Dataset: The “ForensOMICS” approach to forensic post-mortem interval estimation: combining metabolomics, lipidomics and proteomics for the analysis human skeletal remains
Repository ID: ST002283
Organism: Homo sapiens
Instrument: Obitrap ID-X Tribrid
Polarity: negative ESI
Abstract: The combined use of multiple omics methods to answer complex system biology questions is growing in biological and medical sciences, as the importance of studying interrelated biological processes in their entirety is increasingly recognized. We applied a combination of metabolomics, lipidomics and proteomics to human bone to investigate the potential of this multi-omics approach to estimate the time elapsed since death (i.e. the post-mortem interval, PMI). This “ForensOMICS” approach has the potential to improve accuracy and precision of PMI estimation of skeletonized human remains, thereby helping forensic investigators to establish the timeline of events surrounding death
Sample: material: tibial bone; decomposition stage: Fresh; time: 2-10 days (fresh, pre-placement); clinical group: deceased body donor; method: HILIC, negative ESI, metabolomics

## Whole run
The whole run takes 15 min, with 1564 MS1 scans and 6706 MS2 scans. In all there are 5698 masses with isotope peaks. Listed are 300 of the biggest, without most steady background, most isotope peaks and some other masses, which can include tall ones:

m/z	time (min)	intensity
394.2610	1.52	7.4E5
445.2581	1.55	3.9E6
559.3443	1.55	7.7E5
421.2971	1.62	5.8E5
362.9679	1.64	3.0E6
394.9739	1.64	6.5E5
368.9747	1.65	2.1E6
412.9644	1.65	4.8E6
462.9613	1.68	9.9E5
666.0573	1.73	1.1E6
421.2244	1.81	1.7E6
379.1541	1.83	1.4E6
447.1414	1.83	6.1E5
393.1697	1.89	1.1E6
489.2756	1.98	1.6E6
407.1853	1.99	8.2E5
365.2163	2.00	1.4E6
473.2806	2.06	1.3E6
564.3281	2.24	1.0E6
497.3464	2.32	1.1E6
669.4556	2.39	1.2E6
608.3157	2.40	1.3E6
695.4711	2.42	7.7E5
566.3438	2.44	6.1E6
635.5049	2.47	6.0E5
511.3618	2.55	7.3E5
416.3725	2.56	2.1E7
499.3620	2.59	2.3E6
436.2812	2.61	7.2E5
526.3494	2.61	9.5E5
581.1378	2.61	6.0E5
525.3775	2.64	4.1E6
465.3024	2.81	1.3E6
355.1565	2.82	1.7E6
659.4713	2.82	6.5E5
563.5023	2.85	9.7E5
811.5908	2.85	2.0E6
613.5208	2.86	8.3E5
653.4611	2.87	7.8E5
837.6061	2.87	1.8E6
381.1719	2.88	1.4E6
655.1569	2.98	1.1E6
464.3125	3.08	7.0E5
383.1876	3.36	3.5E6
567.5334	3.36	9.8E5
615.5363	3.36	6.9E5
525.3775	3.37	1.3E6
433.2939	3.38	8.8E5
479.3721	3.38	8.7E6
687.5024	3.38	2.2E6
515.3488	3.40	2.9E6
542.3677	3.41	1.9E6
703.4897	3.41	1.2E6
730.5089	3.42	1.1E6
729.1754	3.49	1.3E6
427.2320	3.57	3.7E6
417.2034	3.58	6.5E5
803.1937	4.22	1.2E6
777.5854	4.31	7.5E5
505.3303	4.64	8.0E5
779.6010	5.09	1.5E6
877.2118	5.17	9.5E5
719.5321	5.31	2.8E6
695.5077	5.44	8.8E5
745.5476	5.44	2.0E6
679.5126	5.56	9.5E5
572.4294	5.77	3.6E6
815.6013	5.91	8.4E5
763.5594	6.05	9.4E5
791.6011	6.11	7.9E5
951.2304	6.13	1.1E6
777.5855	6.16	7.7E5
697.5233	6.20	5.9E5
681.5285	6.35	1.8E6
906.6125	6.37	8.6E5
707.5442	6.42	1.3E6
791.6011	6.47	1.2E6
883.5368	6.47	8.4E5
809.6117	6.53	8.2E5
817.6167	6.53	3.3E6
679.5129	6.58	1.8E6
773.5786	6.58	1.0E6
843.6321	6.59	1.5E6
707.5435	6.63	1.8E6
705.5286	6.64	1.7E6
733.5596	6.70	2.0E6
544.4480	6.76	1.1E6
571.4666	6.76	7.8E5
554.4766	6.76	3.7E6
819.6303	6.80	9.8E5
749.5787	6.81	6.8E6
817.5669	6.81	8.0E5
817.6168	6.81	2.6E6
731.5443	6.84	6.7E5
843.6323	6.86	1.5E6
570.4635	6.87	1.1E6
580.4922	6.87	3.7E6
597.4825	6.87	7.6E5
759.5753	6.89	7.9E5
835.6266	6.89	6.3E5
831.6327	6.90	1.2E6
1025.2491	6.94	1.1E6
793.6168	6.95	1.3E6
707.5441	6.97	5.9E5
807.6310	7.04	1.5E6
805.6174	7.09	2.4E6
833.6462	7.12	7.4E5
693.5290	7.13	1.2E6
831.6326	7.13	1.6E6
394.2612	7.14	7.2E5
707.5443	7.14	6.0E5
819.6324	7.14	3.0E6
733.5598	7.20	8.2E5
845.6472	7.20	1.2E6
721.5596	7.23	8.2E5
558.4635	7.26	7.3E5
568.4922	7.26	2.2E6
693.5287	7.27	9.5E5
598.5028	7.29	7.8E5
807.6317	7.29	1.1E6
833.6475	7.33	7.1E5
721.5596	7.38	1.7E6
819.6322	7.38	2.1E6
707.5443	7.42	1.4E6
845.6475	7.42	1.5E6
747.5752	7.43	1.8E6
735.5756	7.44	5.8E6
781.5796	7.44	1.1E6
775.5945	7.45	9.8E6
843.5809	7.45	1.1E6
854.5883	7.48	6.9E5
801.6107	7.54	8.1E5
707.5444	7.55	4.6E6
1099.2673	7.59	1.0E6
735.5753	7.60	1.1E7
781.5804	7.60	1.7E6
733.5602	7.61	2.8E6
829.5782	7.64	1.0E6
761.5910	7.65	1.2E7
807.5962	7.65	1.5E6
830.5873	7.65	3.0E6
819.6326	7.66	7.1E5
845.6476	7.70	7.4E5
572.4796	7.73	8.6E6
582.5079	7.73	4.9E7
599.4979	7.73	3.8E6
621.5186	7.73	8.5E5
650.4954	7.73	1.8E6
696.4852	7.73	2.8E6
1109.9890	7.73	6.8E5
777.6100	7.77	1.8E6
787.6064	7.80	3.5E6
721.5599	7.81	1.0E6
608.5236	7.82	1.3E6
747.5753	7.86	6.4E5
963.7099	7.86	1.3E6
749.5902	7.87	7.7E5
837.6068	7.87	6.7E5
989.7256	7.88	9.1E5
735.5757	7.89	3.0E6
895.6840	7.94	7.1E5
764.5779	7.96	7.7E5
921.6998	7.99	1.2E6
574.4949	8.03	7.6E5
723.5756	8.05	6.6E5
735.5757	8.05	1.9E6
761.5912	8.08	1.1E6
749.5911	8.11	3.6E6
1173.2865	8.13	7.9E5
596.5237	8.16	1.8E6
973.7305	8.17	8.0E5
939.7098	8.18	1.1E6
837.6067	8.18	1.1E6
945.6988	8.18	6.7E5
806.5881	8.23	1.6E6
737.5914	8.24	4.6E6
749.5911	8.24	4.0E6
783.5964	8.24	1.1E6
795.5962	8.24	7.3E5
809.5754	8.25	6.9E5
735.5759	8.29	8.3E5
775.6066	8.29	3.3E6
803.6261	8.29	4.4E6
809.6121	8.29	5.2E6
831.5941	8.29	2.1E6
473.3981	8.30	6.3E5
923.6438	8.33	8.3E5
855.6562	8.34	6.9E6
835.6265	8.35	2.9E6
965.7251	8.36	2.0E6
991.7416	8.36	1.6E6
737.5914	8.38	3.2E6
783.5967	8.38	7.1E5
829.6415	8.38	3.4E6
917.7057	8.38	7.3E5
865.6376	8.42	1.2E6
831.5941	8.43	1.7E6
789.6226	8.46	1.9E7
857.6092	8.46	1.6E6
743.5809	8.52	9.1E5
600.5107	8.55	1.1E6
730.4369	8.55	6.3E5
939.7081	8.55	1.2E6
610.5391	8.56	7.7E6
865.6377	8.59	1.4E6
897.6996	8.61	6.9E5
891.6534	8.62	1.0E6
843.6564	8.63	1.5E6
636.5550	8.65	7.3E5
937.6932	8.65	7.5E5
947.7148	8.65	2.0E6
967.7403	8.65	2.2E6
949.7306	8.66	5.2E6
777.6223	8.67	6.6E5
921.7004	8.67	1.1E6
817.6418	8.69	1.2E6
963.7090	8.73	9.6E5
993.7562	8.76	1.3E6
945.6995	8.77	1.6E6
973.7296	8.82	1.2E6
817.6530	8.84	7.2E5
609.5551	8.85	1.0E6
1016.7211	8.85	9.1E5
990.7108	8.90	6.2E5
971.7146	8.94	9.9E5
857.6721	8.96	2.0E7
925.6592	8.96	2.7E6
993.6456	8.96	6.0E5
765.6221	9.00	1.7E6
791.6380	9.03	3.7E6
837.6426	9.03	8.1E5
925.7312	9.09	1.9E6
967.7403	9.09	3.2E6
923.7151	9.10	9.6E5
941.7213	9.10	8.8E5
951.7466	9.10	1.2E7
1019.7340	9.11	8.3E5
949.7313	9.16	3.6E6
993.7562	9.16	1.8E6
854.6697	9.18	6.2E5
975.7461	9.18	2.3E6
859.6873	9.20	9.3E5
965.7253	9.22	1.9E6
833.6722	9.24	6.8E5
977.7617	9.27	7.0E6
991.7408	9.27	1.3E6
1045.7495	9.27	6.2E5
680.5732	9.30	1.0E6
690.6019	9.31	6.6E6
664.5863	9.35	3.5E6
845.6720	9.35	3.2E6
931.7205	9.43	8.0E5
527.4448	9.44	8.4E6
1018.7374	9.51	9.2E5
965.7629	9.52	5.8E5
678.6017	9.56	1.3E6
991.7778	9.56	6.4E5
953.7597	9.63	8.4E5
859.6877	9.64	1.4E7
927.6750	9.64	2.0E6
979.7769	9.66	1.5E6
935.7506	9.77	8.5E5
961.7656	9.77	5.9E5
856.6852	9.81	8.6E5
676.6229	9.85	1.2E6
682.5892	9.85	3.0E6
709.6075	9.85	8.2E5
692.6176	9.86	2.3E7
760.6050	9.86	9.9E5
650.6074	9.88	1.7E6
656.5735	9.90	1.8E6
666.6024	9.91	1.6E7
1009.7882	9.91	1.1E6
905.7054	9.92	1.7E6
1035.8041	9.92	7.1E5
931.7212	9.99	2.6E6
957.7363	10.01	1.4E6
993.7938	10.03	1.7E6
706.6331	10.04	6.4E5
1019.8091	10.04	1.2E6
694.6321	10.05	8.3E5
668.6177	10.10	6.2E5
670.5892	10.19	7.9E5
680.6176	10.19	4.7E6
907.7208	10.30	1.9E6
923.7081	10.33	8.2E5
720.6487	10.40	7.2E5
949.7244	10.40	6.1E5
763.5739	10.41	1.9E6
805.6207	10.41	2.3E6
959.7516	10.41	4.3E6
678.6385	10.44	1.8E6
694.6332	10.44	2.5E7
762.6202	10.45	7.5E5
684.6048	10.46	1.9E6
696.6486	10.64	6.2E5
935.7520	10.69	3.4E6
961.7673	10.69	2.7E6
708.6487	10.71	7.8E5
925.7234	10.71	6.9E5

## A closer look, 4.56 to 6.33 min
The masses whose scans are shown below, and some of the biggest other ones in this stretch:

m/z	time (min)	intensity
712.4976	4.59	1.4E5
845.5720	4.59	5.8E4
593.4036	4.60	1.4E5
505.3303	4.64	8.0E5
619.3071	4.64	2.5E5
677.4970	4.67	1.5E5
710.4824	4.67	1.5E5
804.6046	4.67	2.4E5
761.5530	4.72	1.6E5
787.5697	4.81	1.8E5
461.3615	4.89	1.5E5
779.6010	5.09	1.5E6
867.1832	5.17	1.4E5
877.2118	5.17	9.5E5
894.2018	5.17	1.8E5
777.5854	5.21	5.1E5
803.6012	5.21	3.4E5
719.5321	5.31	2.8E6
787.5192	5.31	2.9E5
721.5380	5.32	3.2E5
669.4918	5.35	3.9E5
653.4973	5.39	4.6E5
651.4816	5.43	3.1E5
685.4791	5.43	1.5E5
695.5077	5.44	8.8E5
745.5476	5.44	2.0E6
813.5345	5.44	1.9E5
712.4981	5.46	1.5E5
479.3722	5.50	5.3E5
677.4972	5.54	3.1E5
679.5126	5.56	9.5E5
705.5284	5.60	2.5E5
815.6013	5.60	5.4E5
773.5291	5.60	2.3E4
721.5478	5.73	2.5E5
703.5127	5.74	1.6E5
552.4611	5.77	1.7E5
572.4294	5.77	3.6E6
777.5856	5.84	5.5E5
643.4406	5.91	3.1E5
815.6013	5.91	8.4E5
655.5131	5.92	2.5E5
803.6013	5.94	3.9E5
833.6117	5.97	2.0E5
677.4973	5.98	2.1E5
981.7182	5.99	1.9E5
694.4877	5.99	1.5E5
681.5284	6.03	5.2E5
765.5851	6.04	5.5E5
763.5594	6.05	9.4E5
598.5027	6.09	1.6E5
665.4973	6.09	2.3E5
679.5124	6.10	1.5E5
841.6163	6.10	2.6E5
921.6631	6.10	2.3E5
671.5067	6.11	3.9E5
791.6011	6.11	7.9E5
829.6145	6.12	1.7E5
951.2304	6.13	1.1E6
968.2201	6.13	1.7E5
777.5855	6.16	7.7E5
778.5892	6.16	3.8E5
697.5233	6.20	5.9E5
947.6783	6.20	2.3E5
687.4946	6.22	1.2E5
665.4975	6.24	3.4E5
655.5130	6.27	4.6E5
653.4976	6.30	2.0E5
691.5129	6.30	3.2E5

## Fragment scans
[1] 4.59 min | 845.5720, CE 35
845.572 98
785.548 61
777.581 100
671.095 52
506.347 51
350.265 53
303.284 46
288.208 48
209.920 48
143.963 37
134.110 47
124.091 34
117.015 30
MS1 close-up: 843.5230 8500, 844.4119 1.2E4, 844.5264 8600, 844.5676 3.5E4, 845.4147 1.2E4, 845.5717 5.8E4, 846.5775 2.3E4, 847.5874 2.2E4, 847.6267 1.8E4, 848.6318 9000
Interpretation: Ion formula probably C47H82NaO11-.
Annotated peaks: m/z 845.572 C47H82NaO11- precursor; m/z 785.548 C45H78NaO9- (C2H4O2 lost)

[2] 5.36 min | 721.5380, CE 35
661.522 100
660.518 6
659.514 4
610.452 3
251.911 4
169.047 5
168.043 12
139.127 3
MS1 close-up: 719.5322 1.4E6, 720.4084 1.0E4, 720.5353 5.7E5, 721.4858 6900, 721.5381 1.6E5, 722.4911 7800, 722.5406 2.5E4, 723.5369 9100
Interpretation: Ion formula probably C38H76N2O8P-. The selected precursor is its M+2 isotope peak. (p = 0.61)

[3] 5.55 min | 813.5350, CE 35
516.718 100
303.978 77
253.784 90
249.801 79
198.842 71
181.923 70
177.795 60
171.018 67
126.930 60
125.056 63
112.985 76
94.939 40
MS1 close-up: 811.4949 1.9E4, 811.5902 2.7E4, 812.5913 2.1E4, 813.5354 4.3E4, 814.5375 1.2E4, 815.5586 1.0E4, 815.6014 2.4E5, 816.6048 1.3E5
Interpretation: Ion formula probably C41H79N2NaO10P-. This ion alone may not settle the call. Some main peaks are unassigned, so the spectrum may be mixed.

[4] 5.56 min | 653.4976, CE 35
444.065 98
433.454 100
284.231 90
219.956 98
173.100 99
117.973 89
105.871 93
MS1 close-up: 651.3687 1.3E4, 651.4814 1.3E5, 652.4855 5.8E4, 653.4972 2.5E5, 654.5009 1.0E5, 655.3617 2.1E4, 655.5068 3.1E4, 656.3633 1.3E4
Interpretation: Ion formula probably C38H69O8-. A better scan would help confirm this. Some main peaks are unassigned, so the spectrum may be mixed.

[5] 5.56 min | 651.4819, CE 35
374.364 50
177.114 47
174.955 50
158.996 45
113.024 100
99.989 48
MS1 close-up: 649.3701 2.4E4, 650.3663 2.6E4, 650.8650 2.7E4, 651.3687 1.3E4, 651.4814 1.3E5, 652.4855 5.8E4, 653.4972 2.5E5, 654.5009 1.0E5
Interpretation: Ion formula probably C38H67O8-. A better scan would help confirm this.

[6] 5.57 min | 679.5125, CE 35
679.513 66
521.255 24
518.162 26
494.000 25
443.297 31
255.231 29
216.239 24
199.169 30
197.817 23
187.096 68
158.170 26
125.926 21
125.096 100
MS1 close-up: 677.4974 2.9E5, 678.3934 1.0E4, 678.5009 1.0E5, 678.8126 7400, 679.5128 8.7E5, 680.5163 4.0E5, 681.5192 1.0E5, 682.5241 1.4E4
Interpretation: Ion formula probably C40H71O8-.
Annotated peaks: m/z 679.513 C40H71O8- precursor; m/z 443.297 C24H43O7-; m/z 255.231 C16H31O2-; m/z 199.169 C12H23O2-; m/z 187.096 C9H15O4-; m/z 125.096 C8H13O-

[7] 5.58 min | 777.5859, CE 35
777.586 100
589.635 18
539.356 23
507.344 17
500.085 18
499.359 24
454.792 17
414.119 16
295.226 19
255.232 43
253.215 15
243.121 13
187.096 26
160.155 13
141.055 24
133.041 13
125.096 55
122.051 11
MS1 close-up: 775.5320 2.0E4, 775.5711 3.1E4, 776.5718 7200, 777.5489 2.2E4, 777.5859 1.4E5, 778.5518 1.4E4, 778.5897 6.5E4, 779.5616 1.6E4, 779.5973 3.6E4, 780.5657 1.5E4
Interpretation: Ion formula probably C46H81O9-.
Annotated peaks: m/z 777.586 C46H81O9- precursor; m/z 539.356 C30H51O8-; m/z 499.359 C28H51O7-; m/z 295.226 C18H31O3-; m/z 255.232 C16H31O2-; m/z 253.215 C16H29O2-; m/z 243.121 C12H19O5-; m/z 187.096 C9H15O4-; m/z 141.055 C7H9O3-; m/z 125.096 C8H13O-

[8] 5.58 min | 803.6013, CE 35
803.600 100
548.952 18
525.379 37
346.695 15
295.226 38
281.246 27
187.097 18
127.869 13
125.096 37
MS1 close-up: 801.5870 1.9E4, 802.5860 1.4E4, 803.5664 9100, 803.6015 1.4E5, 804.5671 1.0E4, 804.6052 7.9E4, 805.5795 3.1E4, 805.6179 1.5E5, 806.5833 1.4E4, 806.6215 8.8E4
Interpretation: Ion formula probably C48H83O9-.
Annotated peaks: m/z 803.600 C48H83O9- precursor; m/z 525.379 C30H53O7-; m/z 295.226 C18H31O3-; m/z 281.246 C18H33O2-; m/z 187.097 C9H15O4-; m/z 125.096 C8H13O-

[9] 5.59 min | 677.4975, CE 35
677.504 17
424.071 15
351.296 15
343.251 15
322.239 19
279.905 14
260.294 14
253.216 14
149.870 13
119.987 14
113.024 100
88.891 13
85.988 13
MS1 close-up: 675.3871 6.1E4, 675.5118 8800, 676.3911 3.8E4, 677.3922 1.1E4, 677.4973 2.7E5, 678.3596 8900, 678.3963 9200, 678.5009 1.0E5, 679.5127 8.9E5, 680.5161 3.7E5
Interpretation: Ion formula probably C40H69O8-. A better scan would help confirm this.

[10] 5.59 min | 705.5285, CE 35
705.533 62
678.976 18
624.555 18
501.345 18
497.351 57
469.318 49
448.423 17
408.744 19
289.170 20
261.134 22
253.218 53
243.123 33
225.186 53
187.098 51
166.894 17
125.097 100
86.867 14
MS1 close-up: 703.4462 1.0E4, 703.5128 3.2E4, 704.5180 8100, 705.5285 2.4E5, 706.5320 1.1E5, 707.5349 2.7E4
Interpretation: Ion formula probably C42H73O8-.
Annotated peaks: m/z 705.533 C42H73O8- precursor; m/z 501.345 C27H49O8-; m/z 469.318 C26H45O7-; m/z 261.134 C12H21O6-; m/z 253.218 C16H29O2-; m/z 243.123 C12H19O5-; m/z 225.186 C14H25O2-; m/z 187.098 C9H15O4-; m/z 125.097 C8H13O-

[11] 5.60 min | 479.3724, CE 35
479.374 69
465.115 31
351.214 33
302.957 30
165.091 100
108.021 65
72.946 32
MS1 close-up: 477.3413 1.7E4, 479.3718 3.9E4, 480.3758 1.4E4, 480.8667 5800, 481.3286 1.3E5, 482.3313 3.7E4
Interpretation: Ion C29H51O5-, likely [M-H]- of C29H52O5; structure open. A better scan would help confirm this. (p = 0.92).
Annotated peaks: m/z 479.374 C29H51O5- precursor; m/z 351.214 C20H31O5-; m/z 165.091 C10H13O2-

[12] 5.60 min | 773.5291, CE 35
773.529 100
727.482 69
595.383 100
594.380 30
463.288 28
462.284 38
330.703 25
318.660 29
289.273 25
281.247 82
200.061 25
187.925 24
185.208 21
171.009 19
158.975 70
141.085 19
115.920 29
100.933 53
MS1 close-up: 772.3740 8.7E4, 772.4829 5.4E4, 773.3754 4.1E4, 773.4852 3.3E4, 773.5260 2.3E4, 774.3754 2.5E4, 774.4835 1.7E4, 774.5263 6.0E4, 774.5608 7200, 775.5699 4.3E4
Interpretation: Neutral losses: C2H6O to 727.482. Formula: undetermined. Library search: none. The spectrum may be mixed.

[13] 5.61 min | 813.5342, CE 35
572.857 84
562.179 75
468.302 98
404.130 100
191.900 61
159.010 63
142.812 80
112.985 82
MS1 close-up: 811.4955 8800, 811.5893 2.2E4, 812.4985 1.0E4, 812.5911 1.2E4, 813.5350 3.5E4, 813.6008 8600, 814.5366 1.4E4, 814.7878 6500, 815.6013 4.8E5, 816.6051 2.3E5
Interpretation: Ion formula probably C41H79N2NaO10P-. This ion alone may not settle the call.

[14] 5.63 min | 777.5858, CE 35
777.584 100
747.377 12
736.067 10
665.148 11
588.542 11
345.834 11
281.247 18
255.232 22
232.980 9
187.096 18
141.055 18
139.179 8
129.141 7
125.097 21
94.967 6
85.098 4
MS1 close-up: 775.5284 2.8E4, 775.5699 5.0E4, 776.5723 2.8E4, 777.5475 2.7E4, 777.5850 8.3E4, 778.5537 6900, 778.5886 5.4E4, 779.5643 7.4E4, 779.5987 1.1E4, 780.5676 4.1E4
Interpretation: Ion formula probably C46H81O9-.
Annotated peaks: m/z 777.584 C46H81O9- precursor; m/z 281.247 C18H33O2-; m/z 255.232 C16H31O2-; m/z 187.096 C9H15O4-; m/z 141.055 C7H9O3-; m/z 125.097 C8H13O-

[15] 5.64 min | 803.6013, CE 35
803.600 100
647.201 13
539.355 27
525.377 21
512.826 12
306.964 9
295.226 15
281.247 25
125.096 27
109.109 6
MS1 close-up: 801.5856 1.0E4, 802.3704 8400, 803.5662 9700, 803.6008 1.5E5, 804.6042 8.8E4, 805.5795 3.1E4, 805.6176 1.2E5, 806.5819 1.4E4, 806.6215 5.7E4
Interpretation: Ion formula probably C48H83O9-.
Annotated peaks: m/z 803.600 C48H83O9- precursor; m/z 539.355 C30H51O8-; m/z 525.377 C30H53O7-; m/z 295.226 C18H31O3-; m/z 281.247 C18H33O2-; m/z 125.096 C8H13O-

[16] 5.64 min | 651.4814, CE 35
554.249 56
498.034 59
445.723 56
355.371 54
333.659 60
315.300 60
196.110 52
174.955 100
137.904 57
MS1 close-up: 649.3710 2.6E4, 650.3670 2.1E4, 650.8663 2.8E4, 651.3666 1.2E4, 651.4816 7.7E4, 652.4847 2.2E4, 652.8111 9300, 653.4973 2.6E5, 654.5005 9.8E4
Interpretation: Ion formula probably C38H67O8-. A better scan would help confirm this. Some main peaks are unassigned, so the spectrum may be mixed.

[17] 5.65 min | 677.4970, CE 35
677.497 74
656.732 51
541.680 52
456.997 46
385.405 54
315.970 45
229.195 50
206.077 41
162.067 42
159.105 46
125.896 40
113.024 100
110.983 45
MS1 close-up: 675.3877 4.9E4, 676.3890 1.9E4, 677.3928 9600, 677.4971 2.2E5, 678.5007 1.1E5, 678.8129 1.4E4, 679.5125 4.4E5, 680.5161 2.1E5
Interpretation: Ion formula probably C40H69O8-. A better scan would help confirm this.

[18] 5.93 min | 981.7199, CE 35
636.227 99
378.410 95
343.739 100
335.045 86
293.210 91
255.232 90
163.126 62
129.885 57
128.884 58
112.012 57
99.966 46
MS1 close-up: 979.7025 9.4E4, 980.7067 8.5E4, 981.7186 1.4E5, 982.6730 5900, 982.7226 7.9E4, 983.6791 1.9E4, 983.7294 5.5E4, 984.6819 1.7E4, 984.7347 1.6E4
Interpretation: Ion formula probably C63H97O8-. Some main peaks are unassigned, so the spectrum may be mixed.

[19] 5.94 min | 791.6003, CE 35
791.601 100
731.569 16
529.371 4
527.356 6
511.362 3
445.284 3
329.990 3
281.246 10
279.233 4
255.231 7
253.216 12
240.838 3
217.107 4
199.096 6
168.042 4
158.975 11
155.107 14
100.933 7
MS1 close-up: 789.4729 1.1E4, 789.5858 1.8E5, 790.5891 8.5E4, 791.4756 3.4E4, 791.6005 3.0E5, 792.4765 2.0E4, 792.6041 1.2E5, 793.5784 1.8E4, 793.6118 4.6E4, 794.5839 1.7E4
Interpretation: Ion formula probably C47H83O9-. A better scan would help confirm this. (p = 0.88).
Annotated peaks: m/z 791.601 C47H83O9- precursor; m/z 529.371 C29H53O8-; m/z 527.356 C29H51O8-; m/z 511.362 C29H51O7-; m/z 281.246 C18H33O2-; m/z 279.233 C18H31O2-; m/z 255.231 C16H31O2-; m/z 253.216 C16H29O2-; m/z 217.107 C10H17O5-; m/z 199.096 C10H15O4-; m/z 155.107 C9H15O2-

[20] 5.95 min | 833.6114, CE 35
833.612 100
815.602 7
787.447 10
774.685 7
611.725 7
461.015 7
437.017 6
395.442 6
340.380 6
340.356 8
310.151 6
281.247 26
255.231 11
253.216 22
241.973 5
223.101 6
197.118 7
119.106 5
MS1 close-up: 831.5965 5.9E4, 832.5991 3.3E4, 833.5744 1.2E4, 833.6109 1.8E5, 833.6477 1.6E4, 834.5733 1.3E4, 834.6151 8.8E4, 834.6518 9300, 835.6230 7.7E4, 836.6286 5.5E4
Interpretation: Neutral losses: H2O to 815.602. Formula: undetermined. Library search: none.

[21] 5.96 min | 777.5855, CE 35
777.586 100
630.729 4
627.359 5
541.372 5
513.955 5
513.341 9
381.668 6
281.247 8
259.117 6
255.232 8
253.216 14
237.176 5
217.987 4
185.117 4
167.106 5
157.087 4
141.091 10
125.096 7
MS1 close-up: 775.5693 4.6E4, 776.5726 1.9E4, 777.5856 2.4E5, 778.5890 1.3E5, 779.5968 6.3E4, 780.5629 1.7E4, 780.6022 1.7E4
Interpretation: Ion formula probably C46H81O9-.
Annotated peaks: m/z 777.586 C46H81O9- precursor; m/z 541.372 C30H53O8-; m/z 513.341 C28H49O8-; m/z 281.247 C18H33O2-; m/z 259.117 C12H19O6-; m/z 255.232 C16H31O2-; m/z 253.216 C16H29O2-; m/z 185.117 C10H17O3-; m/z 167.106 C10H15O2-; m/z 157.087 C8H13O3-; m/z 141.091 C8H13O2-; m/z 125.096 C8H13O-

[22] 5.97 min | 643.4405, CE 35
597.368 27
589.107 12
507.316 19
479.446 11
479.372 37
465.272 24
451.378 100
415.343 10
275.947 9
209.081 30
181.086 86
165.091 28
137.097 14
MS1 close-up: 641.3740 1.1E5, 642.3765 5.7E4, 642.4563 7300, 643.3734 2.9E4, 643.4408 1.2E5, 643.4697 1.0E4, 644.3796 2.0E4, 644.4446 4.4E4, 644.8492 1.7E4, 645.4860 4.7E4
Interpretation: Ion formula probably C35H63O10-. (p = 0.61).
Annotated peaks: m/z 507.316 C25H47O10-; m/z 479.446 C31H59O3-; m/z 479.372 C29H51O5-; m/z 465.272 C22H41O10-; m/z 451.378 C28H51O4-; m/z 415.343 C24H47O5-; m/z 209.081 C11H13O4-; m/z 181.086 C10H13O3-; m/z 165.091 C10H13O2-; m/z 137.097 C9H13O-

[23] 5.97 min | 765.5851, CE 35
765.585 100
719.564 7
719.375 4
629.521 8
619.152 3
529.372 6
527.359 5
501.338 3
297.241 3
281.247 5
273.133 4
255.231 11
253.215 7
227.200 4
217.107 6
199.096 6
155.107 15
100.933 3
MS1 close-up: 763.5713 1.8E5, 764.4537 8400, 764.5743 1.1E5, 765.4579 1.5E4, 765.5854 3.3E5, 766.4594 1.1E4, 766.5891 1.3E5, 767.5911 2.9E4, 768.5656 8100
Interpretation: Ion formula probably C45H81O9-.
Annotated peaks: m/z 765.585 C45H81O9- precursor; m/z 629.521 C44H69O2-; m/z 529.372 C29H53O8-; m/z 527.359 C29H51O8-; m/z 501.338 C27H49O8-; m/z 297.241 C18H33O3-; m/z 281.247 C18H33O2-; m/z 273.133 C13H21O6-; m/z 255.231 C16H31O2-; m/z 253.215 C16H29O2-; m/z 227.200 C14H27O2-; m/z 217.107 C10H17O5-; m/z 199.096 C10H15O4-; m/z 155.107 C9H15O2-

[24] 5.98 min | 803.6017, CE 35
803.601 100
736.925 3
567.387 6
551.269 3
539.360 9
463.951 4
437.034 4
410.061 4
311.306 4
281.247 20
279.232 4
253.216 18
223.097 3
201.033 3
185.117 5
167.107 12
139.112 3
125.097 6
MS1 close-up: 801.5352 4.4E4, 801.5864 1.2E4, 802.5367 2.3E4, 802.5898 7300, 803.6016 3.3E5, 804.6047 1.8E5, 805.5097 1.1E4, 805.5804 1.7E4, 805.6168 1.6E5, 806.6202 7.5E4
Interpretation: Ion formula probably C48H83O9-.
Annotated peaks: m/z 803.601 C48H83O9- precursor; m/z 567.387 C32H55O8-; m/z 539.360 C30H51O8-; m/z 281.247 C18H33O2-; m/z 279.232 C18H31O2-; m/z 253.216 C16H29O2-; m/z 223.097 C12H15O4-; m/z 185.117 C10H17O3-; m/z 167.107 C10H15O2-; m/z 139.112 C9H15O-; m/z 125.097 C8H13O-

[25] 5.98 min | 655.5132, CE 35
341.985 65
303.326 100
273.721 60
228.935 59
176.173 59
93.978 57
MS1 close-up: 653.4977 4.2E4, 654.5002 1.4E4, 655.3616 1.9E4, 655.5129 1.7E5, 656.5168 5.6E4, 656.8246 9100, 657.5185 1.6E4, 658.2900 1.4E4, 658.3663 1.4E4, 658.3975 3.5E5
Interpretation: Likely inorganic or metal-containing ion. (p = 0.65)

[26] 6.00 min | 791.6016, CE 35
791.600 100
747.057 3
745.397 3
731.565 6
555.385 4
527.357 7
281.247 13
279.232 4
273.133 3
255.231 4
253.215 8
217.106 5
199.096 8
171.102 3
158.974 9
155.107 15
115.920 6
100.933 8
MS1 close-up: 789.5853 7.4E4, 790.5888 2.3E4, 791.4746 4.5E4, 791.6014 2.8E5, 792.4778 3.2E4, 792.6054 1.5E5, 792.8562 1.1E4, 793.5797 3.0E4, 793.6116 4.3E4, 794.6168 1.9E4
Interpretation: Ion formula probably C47H83O9-. (p = 0.89).
Annotated peaks: m/z 791.600 C47H83O9- precursor; m/z 555.385 C31H55O8-; m/z 527.357 C29H51O8-; m/z 281.247 C18H33O2-; m/z 279.232 C18H31O2-; m/z 273.133 C13H21O6-; m/z 255.231 C16H31O2-; m/z 253.215 C16H29O2-; m/z 217.106 C10H17O5-; m/z 199.096 C10H15O4-; m/z 171.102 C9H15O3-; m/z 155.107 C9H15O2-

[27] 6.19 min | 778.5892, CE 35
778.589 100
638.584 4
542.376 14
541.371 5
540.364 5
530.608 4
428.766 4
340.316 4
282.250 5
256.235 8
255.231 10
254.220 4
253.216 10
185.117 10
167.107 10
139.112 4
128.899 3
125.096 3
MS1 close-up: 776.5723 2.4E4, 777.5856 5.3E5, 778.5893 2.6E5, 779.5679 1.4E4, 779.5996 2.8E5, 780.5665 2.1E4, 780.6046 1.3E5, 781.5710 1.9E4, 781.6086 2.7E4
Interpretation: Ion formula probably C46H81O9-.

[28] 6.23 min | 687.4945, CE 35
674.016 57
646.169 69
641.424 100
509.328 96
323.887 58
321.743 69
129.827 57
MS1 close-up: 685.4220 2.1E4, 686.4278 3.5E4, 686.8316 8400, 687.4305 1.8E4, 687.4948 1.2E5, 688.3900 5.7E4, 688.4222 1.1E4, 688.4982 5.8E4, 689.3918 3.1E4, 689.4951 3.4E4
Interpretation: Ion formula probably C38H72O8P-. This ion alone may not settle the call. Some main peaks are unassigned, so the spectrum may be mixed.

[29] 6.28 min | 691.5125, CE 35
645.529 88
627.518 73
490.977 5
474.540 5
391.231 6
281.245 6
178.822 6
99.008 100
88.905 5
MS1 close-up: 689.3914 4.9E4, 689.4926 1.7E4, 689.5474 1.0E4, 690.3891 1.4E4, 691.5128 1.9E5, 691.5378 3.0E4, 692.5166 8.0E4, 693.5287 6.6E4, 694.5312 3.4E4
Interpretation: Candidate ion formulas, none certain: C38H75O8S-, score 0.10. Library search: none.

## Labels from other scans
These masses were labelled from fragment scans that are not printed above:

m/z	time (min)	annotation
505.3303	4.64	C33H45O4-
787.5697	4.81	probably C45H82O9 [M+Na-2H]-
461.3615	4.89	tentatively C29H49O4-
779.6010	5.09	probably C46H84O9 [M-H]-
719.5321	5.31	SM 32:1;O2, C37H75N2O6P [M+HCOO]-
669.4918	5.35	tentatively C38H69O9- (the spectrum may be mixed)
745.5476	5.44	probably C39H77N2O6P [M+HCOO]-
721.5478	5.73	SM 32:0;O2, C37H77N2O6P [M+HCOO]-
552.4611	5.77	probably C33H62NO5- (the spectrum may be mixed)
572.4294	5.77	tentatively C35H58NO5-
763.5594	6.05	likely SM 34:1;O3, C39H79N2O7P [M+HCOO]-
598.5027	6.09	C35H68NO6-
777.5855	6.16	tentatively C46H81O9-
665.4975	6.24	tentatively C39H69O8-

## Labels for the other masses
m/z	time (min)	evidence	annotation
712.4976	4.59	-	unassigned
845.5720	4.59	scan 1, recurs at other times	tentatively C47H82NaO11- (perhaps background, or a peak's tail)
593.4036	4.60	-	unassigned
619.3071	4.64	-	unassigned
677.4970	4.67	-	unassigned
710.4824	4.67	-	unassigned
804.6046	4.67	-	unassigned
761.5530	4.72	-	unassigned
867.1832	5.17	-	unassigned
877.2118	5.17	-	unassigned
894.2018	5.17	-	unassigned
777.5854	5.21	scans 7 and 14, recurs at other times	tentatively C46H81O9- (perhaps background, or a peak's tail)
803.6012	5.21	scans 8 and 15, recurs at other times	tentatively C48H83O9- (perhaps background, or a peak's tail)
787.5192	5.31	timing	probably [M+HCOO+HCOONa]- of the molecule that gives 719.5321 (SM 32:1;O2)
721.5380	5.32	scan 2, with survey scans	probably an isotope peak of 719.5321
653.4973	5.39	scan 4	tentatively C38H69O8- (the spectrum may be mixed)
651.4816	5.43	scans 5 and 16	tentatively C38H67O8-
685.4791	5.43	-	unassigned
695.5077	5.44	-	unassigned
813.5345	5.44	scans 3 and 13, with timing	probably [M+HCOO+HCOONa]- of the molecule that gives 745.5476 (C39H77N2O6P)
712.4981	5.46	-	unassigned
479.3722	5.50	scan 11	probably C29H52O5 [M-H]-
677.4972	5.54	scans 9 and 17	tentatively C40H69O8-
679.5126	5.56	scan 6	tentatively C40H71O8-
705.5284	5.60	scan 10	tentatively C42H73O8-
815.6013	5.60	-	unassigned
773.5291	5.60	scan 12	unassigned
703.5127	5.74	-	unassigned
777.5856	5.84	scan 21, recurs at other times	tentatively C46H81O9- (perhaps background, or a peak's tail)
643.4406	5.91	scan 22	tentatively C35H63O10-
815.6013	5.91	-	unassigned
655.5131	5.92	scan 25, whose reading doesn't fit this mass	unassigned
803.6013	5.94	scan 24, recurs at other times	tentatively C48H83O9- (perhaps background, or a peak's tail)
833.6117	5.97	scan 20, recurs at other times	unassigned (perhaps background, or a peak's tail)
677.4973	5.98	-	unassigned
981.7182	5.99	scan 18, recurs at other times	tentatively C63H97O8- (the spectrum may be mixed) (perhaps background, or a peak's tail)
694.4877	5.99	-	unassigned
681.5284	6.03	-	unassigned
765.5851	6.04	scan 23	tentatively C45H81O9-
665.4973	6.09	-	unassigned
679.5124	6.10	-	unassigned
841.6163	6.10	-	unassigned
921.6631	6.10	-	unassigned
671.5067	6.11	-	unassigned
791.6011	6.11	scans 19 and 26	tentatively C47H83O9-
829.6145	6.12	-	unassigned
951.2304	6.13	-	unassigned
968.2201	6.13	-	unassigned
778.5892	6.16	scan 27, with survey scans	probably an isotope peak of 777.5855
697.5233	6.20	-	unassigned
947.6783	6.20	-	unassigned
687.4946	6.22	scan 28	tentatively C38H72O8P- (the spectrum may be mixed)
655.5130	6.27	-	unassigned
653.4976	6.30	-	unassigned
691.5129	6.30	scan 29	unassigned

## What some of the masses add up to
- At 5.31 min, 2 masses probably come from one molecule, SM 32:1;O2 (C37H75N2O6P): 719.5321 [M+HCOO]- and 787.5192 [M+HCOO+HCOONa]-.
- At 5.44 min, 2 masses probably come from one molecule, C39H77N2O6P: 745.5476 [M+HCOO]- and 813.5345 [M+HCOO+HCOONa]-.